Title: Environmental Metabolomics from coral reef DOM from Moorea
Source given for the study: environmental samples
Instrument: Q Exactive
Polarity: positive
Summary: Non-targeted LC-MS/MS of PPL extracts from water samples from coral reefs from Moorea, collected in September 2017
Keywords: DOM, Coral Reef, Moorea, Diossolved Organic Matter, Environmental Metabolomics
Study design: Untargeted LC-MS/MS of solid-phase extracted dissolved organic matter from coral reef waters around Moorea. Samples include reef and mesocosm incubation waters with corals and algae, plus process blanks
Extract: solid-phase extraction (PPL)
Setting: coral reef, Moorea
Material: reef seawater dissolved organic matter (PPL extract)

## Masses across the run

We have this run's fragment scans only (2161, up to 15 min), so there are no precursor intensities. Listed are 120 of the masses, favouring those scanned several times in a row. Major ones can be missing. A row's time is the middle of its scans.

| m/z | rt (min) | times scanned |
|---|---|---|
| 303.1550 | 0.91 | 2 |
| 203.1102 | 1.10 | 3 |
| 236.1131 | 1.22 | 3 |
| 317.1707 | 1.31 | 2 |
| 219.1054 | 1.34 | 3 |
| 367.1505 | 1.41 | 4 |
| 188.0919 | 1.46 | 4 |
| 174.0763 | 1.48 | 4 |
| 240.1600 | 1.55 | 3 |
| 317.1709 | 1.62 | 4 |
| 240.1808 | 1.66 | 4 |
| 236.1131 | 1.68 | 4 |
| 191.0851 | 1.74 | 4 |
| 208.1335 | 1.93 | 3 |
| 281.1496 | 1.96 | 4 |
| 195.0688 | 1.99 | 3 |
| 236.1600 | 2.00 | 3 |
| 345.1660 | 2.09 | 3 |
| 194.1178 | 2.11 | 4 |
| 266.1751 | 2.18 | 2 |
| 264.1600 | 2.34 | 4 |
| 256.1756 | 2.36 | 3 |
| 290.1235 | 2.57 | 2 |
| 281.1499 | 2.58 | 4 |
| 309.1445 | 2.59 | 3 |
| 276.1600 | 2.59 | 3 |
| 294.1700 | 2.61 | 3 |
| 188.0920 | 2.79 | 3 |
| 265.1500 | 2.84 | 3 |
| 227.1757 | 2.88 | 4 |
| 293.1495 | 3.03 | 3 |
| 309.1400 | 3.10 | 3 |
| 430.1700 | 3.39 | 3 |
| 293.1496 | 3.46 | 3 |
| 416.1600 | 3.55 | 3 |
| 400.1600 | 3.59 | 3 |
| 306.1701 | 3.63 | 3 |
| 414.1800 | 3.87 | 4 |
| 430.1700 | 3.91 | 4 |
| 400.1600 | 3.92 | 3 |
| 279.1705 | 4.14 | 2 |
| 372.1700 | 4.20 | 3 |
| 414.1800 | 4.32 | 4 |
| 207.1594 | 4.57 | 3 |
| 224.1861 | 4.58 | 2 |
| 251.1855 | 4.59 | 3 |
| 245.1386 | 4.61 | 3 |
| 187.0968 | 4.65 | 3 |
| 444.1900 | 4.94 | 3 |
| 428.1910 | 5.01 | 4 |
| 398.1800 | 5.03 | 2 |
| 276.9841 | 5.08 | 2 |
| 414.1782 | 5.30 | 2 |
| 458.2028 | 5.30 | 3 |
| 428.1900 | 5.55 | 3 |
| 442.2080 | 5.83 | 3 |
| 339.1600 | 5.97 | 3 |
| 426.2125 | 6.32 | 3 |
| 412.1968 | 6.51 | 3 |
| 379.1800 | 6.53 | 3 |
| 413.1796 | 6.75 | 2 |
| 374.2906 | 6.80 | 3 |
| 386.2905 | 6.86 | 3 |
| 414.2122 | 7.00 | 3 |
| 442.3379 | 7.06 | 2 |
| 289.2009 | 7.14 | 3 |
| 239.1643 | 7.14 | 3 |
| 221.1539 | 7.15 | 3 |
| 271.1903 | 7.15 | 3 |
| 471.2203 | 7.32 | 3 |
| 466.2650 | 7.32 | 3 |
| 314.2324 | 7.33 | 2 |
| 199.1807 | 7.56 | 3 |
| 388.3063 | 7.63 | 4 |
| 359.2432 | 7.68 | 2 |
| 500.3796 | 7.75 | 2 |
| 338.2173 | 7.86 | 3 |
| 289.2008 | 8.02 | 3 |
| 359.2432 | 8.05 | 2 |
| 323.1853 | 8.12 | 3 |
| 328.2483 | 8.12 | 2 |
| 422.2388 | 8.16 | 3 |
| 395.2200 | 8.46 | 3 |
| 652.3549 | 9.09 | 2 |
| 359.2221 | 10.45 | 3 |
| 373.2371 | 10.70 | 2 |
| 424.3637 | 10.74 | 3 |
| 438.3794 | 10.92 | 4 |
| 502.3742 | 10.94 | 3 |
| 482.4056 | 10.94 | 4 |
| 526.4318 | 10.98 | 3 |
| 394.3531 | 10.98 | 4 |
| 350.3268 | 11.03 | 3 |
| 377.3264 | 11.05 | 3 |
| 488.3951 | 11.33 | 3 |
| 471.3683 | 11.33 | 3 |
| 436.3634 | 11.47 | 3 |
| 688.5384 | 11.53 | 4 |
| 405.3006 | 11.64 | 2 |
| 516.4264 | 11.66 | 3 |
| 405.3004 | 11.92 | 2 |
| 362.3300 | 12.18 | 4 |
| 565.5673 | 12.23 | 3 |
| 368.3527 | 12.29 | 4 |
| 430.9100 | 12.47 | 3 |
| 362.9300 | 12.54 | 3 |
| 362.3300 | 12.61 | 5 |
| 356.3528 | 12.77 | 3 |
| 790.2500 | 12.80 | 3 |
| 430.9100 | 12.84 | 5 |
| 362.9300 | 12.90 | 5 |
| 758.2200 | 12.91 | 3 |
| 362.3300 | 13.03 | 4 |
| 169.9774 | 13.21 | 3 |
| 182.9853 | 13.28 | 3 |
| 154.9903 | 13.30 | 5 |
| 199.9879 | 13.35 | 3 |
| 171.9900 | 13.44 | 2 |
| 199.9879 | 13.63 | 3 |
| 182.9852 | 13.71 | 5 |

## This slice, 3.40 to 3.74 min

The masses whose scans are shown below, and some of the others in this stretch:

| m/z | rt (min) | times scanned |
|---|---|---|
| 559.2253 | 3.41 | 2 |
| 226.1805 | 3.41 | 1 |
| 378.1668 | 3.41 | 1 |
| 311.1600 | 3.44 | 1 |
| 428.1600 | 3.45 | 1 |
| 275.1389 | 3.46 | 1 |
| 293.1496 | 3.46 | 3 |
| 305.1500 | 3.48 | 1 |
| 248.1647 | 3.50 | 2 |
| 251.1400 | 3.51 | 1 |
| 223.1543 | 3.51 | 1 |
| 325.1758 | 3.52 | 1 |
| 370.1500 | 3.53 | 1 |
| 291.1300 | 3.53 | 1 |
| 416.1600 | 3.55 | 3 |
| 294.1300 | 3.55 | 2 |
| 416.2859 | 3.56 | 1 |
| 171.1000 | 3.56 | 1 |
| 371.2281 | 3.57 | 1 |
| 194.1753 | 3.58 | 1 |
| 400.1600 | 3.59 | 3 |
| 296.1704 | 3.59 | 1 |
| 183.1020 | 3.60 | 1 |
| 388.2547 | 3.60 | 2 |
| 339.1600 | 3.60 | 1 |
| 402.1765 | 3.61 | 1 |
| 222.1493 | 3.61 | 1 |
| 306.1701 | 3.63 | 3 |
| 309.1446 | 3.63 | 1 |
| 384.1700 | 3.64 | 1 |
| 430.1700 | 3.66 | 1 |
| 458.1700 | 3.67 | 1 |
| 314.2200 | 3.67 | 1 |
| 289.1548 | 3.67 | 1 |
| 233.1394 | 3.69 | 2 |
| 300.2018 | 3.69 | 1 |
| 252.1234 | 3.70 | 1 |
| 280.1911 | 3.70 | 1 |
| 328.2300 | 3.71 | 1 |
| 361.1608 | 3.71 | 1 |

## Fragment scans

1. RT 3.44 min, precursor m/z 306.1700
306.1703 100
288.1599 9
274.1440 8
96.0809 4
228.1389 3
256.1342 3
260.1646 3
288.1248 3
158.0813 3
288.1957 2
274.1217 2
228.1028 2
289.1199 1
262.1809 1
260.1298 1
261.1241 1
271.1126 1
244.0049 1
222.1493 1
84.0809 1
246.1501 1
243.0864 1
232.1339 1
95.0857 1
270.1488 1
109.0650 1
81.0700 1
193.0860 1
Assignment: Likely formula C17H23NO4 ([M+H]+, ion C17H24NO4+).
Assigned peaks: 306.1703 C17H24NO4+ (precursor); 288.1599 C17H22NO3+ (loss of H2O); 274.1440 C16H20NO3+ (loss of CH4O); 270.1488 C17H20NO2+ (loss of 2 H2O); 262.1809 C16H24NO2+ (loss of CO2); 260.1646 C16H22NO2+ (loss of CH2O2); 256.1342 C16H18NO2+; 232.1339 C14H18NO2+ (loss of C3H6O2); 228.1389 C15H18NO+ (loss of C2H6O3); 228.1028 C14H14NO2+; 222.1493 C13H20NO2+ (loss of C4H4O2); 193.0860 C11H13O3+; 158.0813 C7H12NO3+; 109.0650 C7H9O+; 96.0809 C6H10N+; 95.0857 C7H11+; 84.0809 C5H10N+; 81.0700 C6H9+

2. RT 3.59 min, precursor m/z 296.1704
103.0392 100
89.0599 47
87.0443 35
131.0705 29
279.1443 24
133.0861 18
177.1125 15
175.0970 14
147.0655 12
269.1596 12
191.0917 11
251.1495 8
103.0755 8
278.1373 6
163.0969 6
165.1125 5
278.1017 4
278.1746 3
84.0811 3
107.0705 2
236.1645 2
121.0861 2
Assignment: [M+NH4]+ of C12H22O7; best candidate, uncertain: 1,4,7,10,13,16-hexaoxacyclooctadecan-2-one, O=C1COCCOCCOCCOCCOCCO1.
Assigned peaks: 279.1443 C12H23O7+ (loss of NH3); 269.1596 C11H25O7+ (loss of HCN); 251.1495 C11H23O6+ (loss of CH3NO); 191.0917 C8H15O5+; 177.1125 C8H17O4+; 175.0970 C8H15O4+; 165.1125 C7H17O4+; 163.0969 C7H15O4+; 147.0655 C6H11O4+; 133.0861 C6H13O3+; 131.0705 C6H11O3+; 103.0755 C5H11O2+; 103.0392 C4H7O3+; 89.0599 C4H9O2+; 87.0443 C4H7O2+
Possible structures for C12H22O7 [M+NH4]+ (probability): 1,4,7,10,13,16-hexaoxacyclooctadecan-2-one, O=C1COCCOCCOCCOCCOCCO1, p=0.66; not listed, p=0.34

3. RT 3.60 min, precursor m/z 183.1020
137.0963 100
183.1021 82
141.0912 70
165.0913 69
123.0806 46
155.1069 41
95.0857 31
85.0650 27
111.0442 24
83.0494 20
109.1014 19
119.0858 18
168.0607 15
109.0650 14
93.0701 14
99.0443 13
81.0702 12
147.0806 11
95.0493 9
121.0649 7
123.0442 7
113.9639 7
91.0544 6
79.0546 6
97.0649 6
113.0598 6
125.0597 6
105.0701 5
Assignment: Ion formula C10H15O3+; adduct and structure open.
Assigned peaks: 183.1021 C10H15O3+ (precursor); 165.0913 C10H13O2+ (loss of H2O); 155.1069 C9H15O2+ (loss of CO); 147.0806 C10H11O+ (loss of 2 H2O); 141.0912 C8H13O2+ (loss of C2H2O); 137.0963 C9H13O+ (loss of CH2O2); 125.0597 C7H9O2+ (loss of C3H6O); 123.0806 C8H11O+ (loss of C2H4O2); 123.0442 C7H7O2+ (loss of C3H8O); 121.0649 C8H9O+ (loss of C2H6O2); 119.0858 C9H11+ (loss of CH2O2 + H2O); 113.0598 C6H9O2+ (loss of C4H6O); 111.0442 C6H7O2+ (loss of C4H8O); 109.1014 C8H13+ (loss of C2H2O3); 109.0650 C7H9O+ (loss of C3H6O2); 105.0701 C8H9+ (loss of C2H6O3); 99.0443 C5H7O2+ (loss of C5H8O); 97.0649 C6H9O+ (loss of C4H6O2); 95.0857 C7H11+ (loss of C3H4O3); 95.0493 C6H7O+ (loss of C4H8O2); 93.0701 C7H9+ (loss of C3H6O3); 91.0544 C7H7+ (loss of C3H8O3); 85.0650 C5H9O+ (loss of C5H6O2); 83.0494 C5H7O+; 81.0702 C6H9+; 79.0546 C6H7+

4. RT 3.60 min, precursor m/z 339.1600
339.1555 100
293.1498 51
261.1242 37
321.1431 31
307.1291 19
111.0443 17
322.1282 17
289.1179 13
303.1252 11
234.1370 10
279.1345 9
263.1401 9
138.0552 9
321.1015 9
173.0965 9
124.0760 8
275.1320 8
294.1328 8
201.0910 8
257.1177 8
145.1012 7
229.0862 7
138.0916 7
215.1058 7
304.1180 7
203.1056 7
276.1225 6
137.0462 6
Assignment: Likely calcium adduct ion: CaC15H27N2O4+.

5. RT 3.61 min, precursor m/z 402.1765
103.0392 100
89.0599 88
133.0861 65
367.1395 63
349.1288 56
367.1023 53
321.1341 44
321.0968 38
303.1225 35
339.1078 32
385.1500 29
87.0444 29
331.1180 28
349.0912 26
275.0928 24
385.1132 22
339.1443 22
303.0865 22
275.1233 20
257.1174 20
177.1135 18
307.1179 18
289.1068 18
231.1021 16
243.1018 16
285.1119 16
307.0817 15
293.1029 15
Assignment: Best ion formula, uncertain: C18H28NO9+.
Assigned peaks: 385.1500 C18H25O9+ (loss of NH3); 367.1395 C18H23O8+ (loss of H2O + NH3); 349.1288 C18H21O7+ (loss of 2 H2O + NH3); 339.1443 C17H23O7+ (loss of CH5NO2); 339.1078 C16H19O8+; 331.1180 C18H19O6+; 321.1341 C17H21O6+; 321.0968 C16H17O7+; 307.1179 C16H19O6+; 307.0817 C15H15O7+; 303.1225 C17H19O5+; 303.0865 C16H15O6+; 293.1029 C15H17O6+; 289.1068 C16H17O5+; 285.1119 C17H17O4+; 257.1174 C16H17O3+; 243.1018 C15H15O3+; 133.0861 C6H13O3+; 103.0392 C4H7O3+; 89.0599 C4H9O2+; 87.0444 C4H7O2+

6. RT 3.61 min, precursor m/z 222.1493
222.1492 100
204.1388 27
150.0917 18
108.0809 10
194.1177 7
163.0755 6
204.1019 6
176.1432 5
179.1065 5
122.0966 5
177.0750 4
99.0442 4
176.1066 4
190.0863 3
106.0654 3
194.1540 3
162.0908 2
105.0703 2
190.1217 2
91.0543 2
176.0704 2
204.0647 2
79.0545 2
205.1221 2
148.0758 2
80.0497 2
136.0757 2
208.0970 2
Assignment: Ion formula C13H20NO2+; adduct and structure open.
Assigned peaks: 222.1492 C13H20NO2+ (precursor); 205.1221 C13H17O2+ (loss of NH3); 204.1388 C13H18NO+ (loss of H2O); 194.1540 C12H20NO+ (loss of CO); 194.1177 C11H16NO2+ (loss of C2H4); 179.1065 C11H15O2+ (loss of C2H5N); 176.1432 C12H18N+ (loss of CH2O2); 176.1066 C11H14NO+ (loss of C2H6O); 163.0755 C10H11O2+ (loss of C3H9N); 162.0908 C10H12NO+ (loss of C3H8O); 150.0917 C9H12NO+ (loss of C4H8O); 148.0758 C9H10NO+ (loss of C4H10O); 136.0757 C8H10NO+ (loss of C5H10O); 122.0966 C8H12N+; 108.0809 C7H10N+; 106.0654 C7H8N+; 105.0703 C8H9+; 99.0442 C5H7O2+; 91.0543 C7H7+; 80.0497 C5H6N+; 79.0545 C6H7+

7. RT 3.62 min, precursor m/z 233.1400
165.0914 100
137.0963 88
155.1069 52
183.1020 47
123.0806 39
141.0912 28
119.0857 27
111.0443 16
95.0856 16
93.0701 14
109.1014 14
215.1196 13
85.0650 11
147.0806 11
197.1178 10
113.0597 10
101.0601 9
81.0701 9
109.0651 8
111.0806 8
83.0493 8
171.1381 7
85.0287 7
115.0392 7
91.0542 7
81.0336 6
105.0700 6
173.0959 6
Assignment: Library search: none. No confident formula. Losses from the precursor: 2 H2O to 197.1178. Small ions: 171.1381 C10H19O2+, 165.0914 C10H13O2+, 155.1069 C9H15O2+, 141.0912 C8H13O2+, 115.0392 C5H7O3+, 113.0597 C6H9O2+, 111.0806 C7H11O+, 109.1014 C8H13+, 101.0601 C5H9O2+, 95.0856 C7H11+, 85.0650 C5H9O+, 85.0287 C4H5O2+, 83.0493 C5H7O+, 81.0701 C6H9+.

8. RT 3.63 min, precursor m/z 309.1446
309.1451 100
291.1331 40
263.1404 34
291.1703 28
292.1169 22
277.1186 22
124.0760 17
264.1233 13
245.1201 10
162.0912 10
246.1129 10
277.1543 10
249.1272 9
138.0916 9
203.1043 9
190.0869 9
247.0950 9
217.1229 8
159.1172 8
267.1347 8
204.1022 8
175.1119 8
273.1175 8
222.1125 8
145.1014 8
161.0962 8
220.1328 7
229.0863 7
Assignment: Ion formula C15H21N2O5+; adduct and structure open.
Assigned peaks: 309.1451 C15H21N2O5+ (precursor); 277.1186 C14H17N2O4+ (loss of CH4O); 267.1347 C13H19N2O4+ (loss of C2H2O); 264.1233 C14H18NO4+ (loss of CH3NO); 246.1129 C14H16NO3+ (loss of CH5NO2); 229.0863 C14H13O3+; 222.1125 C12H16NO3+ (loss of C3H5NO2); 220.1328 C13H18NO2+ (loss of C2H3NO3); 217.1229 C14H17O2+ (loss of CH4N2O3); 204.1022 C12H14NO2+; 190.0869 C11H12NO2+; 175.1119 C12H15O+; 162.0912 C10H12NO+; 161.0962 C11H13O+; 159.1172 C12H15+; 145.1014 C11H13+; 138.0916 C8H12NO+; 124.0760 C7H10NO+

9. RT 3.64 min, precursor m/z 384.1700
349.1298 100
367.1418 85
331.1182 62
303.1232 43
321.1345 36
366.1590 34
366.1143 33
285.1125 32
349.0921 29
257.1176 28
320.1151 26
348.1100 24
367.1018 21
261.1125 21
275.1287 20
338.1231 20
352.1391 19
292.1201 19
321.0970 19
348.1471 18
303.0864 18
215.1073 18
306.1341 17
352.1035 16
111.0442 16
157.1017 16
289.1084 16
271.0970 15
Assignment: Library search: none. No confident formula. Losses from the precursor: H2O to 366.1590. Small ions: 157.1017 C12H13+, 111.0442 C6H7O2+.

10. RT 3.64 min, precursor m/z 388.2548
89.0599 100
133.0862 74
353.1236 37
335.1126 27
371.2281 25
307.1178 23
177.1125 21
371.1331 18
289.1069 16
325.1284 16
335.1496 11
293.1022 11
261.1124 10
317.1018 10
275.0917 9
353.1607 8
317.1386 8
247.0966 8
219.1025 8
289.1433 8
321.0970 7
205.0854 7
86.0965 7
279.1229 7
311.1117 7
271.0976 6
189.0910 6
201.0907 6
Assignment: [M+NH4]+ of C16H34O9; best candidate, uncertain: Octaethylene glycol, OCCOCCOCCOCCOCCOCCOCCOCCO.
Assigned peaks: 371.2281 C16H35O9+ (loss of NH3); 205.0854 C12H13O3+; 201.0907 C13H13O2+; 189.0910 C12H13O2+; 177.1125 C8H17O4+; 133.0862 C6H13O3+; 89.0599 C4H9O2+
Possible structures for C16H34O9 [M+NH4]+ (probability): Octaethylene glycol, OCCOCCOCCOCCOCCOCCOCCOCCO, p=0.60; not listed, p=0.40

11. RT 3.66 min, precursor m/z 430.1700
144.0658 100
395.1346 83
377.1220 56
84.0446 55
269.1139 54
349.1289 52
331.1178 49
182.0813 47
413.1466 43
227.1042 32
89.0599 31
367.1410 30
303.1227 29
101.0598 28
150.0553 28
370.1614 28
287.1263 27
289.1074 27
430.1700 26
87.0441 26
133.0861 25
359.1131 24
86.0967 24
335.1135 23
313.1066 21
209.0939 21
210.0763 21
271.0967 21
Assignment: Ion formula C19H28NO10+; adduct and structure open.
Assigned peaks: 430.1700 C19H28NO10+ (precursor); 395.1346 C19H23O9+ (loss of H2O + NH3); 370.1614 C18H26O8+•; 359.1131 C19H19O7+; 349.1289 C18H21O7+; 335.1135 C17H19O7+; 331.1178 C18H19O6+; 313.1066 C18H17O5+; 303.1227 C17H19O5+; 289.1074 C16H17O5+; 271.0967 C16H15O4+; 210.0763 C10H12NO4+; 182.0813 C9H12NO3+; 150.0553 C8H8NO2+; 133.0861 C6H13O3+; 101.0598 C5H9O2+; 89.0599 C4H9O2+; 87.0441 C4H7O2+

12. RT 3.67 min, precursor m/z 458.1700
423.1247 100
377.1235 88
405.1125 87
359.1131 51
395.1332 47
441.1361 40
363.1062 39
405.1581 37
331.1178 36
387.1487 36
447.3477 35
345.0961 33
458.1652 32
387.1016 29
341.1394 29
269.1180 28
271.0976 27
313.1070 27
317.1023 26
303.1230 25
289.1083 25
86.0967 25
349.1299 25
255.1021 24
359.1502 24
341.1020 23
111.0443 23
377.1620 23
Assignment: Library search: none. No confident formula. Small ions: 111.0443 C6H7O2+, 86.0967 C5H12N+.

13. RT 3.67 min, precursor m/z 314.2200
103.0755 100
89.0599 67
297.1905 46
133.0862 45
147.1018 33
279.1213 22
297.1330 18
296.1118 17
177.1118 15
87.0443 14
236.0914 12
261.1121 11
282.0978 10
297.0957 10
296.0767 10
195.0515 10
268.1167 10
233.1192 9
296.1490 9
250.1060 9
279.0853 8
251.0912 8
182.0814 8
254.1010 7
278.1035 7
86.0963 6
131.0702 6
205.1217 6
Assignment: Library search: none. No confident formula. Small ions: 103.0755 C5H11O2+, 89.0599 C4H9O2+, 87.0443 C4H7O2+, 86.0963 C5H12N+.

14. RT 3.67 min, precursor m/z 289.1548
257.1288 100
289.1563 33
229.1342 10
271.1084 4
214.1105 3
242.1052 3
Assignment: [M+H]+ of C16H20N2O3; best candidate, uncertain: COC(=O)c1ccc(C)cc1C1=NC(C)(C(C)C)C(=O)N1.
Assigned peaks: 289.1563 C16H21N2O3+ (precursor); 257.1288 C15H17N2O2+ (loss of CH4O); 229.1342 C14H17N2O+ (loss of C2H4O2)
Possible structures for C16H20N2O3 [M+H]+ (probability): COC(=O)c1ccc(C)cc1C1=NC(C)(C(C)C)C(=O)N1, p=0.62; Imazamethabenz methyl (meta), COC(=O)c1cc(C)ccc1C1=NC(C)(C(C)C)C(=O)N1, p=0.16; Rollipyrrole, C=CC1=C(C)C(=O)NC1(C=C1NC(=O)C(CC)=C1C)OC, p=0.06; CCC1=C(C)C(=O)NC1=Cc1[nH]c(C)c(C(=O)OC)c1C, p=0.04; not listed, p=0.12

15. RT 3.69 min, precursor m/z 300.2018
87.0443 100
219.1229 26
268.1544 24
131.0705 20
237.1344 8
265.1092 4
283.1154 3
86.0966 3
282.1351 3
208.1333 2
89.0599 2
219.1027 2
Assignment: [M+NH4]+ of C12H26O7; best candidate, uncertain: Hexaethylene glycol, OCCOCCOCCOCCOCCOCCO.
Assigned peaks: 237.1344 C10H21O6+; 219.1229 C10H19O5+; 131.0705 C6H11O3+; 87.0443 C4H7O2+
Possible structures for C12H26O7 [M+NH4]+ (probability): Hexaethylene glycol, OCCOCCOCCOCCOCCOCCO, p=0.58; not listed, p=0.42

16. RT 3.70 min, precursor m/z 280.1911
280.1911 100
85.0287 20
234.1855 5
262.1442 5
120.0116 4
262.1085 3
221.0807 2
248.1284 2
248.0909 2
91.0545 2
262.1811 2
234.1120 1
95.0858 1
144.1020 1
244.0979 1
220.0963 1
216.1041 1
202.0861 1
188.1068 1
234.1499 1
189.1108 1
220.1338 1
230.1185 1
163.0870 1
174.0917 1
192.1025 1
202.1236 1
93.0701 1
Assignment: Best ion formula, uncertain: C16H26NO3+.
Assigned peaks: 280.1911 C16H26NO3+ (precursor); 262.1811 C16H24NO2+ (loss of H2O); 234.1855 C15H24NO+ (loss of CH2O2); 144.1020 C7H14NO2+; 95.0858 C7H11+; 91.0545 C7H7+; 85.0287 C4H5O2+

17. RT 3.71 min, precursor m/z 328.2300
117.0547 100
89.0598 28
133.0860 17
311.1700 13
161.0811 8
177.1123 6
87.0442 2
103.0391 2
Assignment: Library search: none. No confident formula. Small ions: 117.0547 C5H9O3+, 89.0598 C4H9O2+.

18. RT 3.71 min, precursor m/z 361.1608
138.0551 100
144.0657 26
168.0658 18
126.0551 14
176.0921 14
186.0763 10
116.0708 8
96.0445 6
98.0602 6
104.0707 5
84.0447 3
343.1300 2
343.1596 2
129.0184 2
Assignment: Best ion formula, uncertain: C15H25N2O8+.
Assigned peaks: 186.0763 C8H12NO4+; 176.0921 C7H14NO4+; 168.0658 C8H10NO3+; 144.0657 C6H10NO3+; 138.0551 C7H8NO2+; 126.0551 C6H8NO2+; 116.0708 C5H10NO2+; 104.0707 C4H10NO2+; 98.0602 C5H8NO+; 96.0445 C5H6NO+
Possible structures (probability): COC(=O)C(C)NC(=O)C(C)OC1C(O)C2COC(O2)C1NC(C)=O as [M+H]+ (in silico), p=0.09; COC(=O)C(C)NC(=O)C(C)OC1C(O)C(CO)OC(O)C1NC(C)=O as [M+H-H2O]+ (in silico), p=0.04; not listed, p=0.87

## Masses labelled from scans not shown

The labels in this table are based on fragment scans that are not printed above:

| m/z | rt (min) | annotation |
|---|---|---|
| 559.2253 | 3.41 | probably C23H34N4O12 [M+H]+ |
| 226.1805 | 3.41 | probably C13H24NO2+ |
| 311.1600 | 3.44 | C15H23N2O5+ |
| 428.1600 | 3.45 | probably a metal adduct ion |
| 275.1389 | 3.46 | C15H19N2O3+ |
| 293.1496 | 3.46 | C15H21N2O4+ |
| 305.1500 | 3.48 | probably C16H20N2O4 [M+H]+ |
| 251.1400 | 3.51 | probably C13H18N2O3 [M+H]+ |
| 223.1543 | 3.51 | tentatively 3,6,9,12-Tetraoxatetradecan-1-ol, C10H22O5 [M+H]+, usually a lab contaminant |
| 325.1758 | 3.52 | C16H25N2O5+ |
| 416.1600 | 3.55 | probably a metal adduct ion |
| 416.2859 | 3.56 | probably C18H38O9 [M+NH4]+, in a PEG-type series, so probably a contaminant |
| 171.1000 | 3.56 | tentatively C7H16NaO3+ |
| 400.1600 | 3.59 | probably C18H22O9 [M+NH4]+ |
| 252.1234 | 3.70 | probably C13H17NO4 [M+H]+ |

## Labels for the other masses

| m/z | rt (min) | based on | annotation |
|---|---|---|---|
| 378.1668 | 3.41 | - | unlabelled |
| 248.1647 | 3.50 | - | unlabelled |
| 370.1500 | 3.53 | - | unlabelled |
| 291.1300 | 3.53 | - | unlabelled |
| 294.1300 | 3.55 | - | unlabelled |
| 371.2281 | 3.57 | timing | probably [M+H]+ of the molecule that gives 388.2547 (tentatively Octaethylene glycol), usually a lab contaminant |
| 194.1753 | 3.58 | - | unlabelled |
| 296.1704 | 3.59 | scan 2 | tentatively 1,4,7,10,13,16-hexaoxacyclooctadecan-2-one, C12H22O7 [M+NH4]+, usually a lab contaminant |
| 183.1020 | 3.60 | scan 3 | C10H15O3+ |
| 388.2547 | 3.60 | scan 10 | tentatively Octaethylene glycol, C16H34O9 [M+NH4]+, usually a lab contaminant |
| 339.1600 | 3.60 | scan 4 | probably a calcium adduct ion |
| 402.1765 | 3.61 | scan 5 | tentatively C18H28NO9+ |
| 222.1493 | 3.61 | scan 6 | C13H20NO2+ |
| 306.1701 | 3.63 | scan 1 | probably C17H23NO4 [M+H]+ |
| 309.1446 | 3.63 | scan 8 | C15H21N2O5+ |
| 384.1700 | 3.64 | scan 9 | unlabelled |
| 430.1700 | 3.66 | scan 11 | C19H28NO10+ |
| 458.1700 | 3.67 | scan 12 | unlabelled |
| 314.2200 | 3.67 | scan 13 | unlabelled |
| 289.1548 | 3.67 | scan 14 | tentatively COC(=O)c1ccc(C)cc1C1=NC(C)(C(C)C)C(=O)N1, C16H20N2O3 [M+H]+ |
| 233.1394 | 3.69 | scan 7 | unlabelled |
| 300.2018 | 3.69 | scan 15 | tentatively Hexaethylene glycol, C12H26O7 [M+NH4]+, usually a lab contaminant |
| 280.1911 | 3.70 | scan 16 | tentatively C16H26NO3+ |
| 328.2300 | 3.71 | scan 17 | unlabelled |
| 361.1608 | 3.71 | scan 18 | tentatively C15H25N2O8+ |

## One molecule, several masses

- At 3.60 min, 2 masses probably come from one molecule, tentatively Octaethylene glycol (C16H34O9), usually a lab contaminant: 388.2547 [M+NH4]+ and 371.2281 [M+H]+.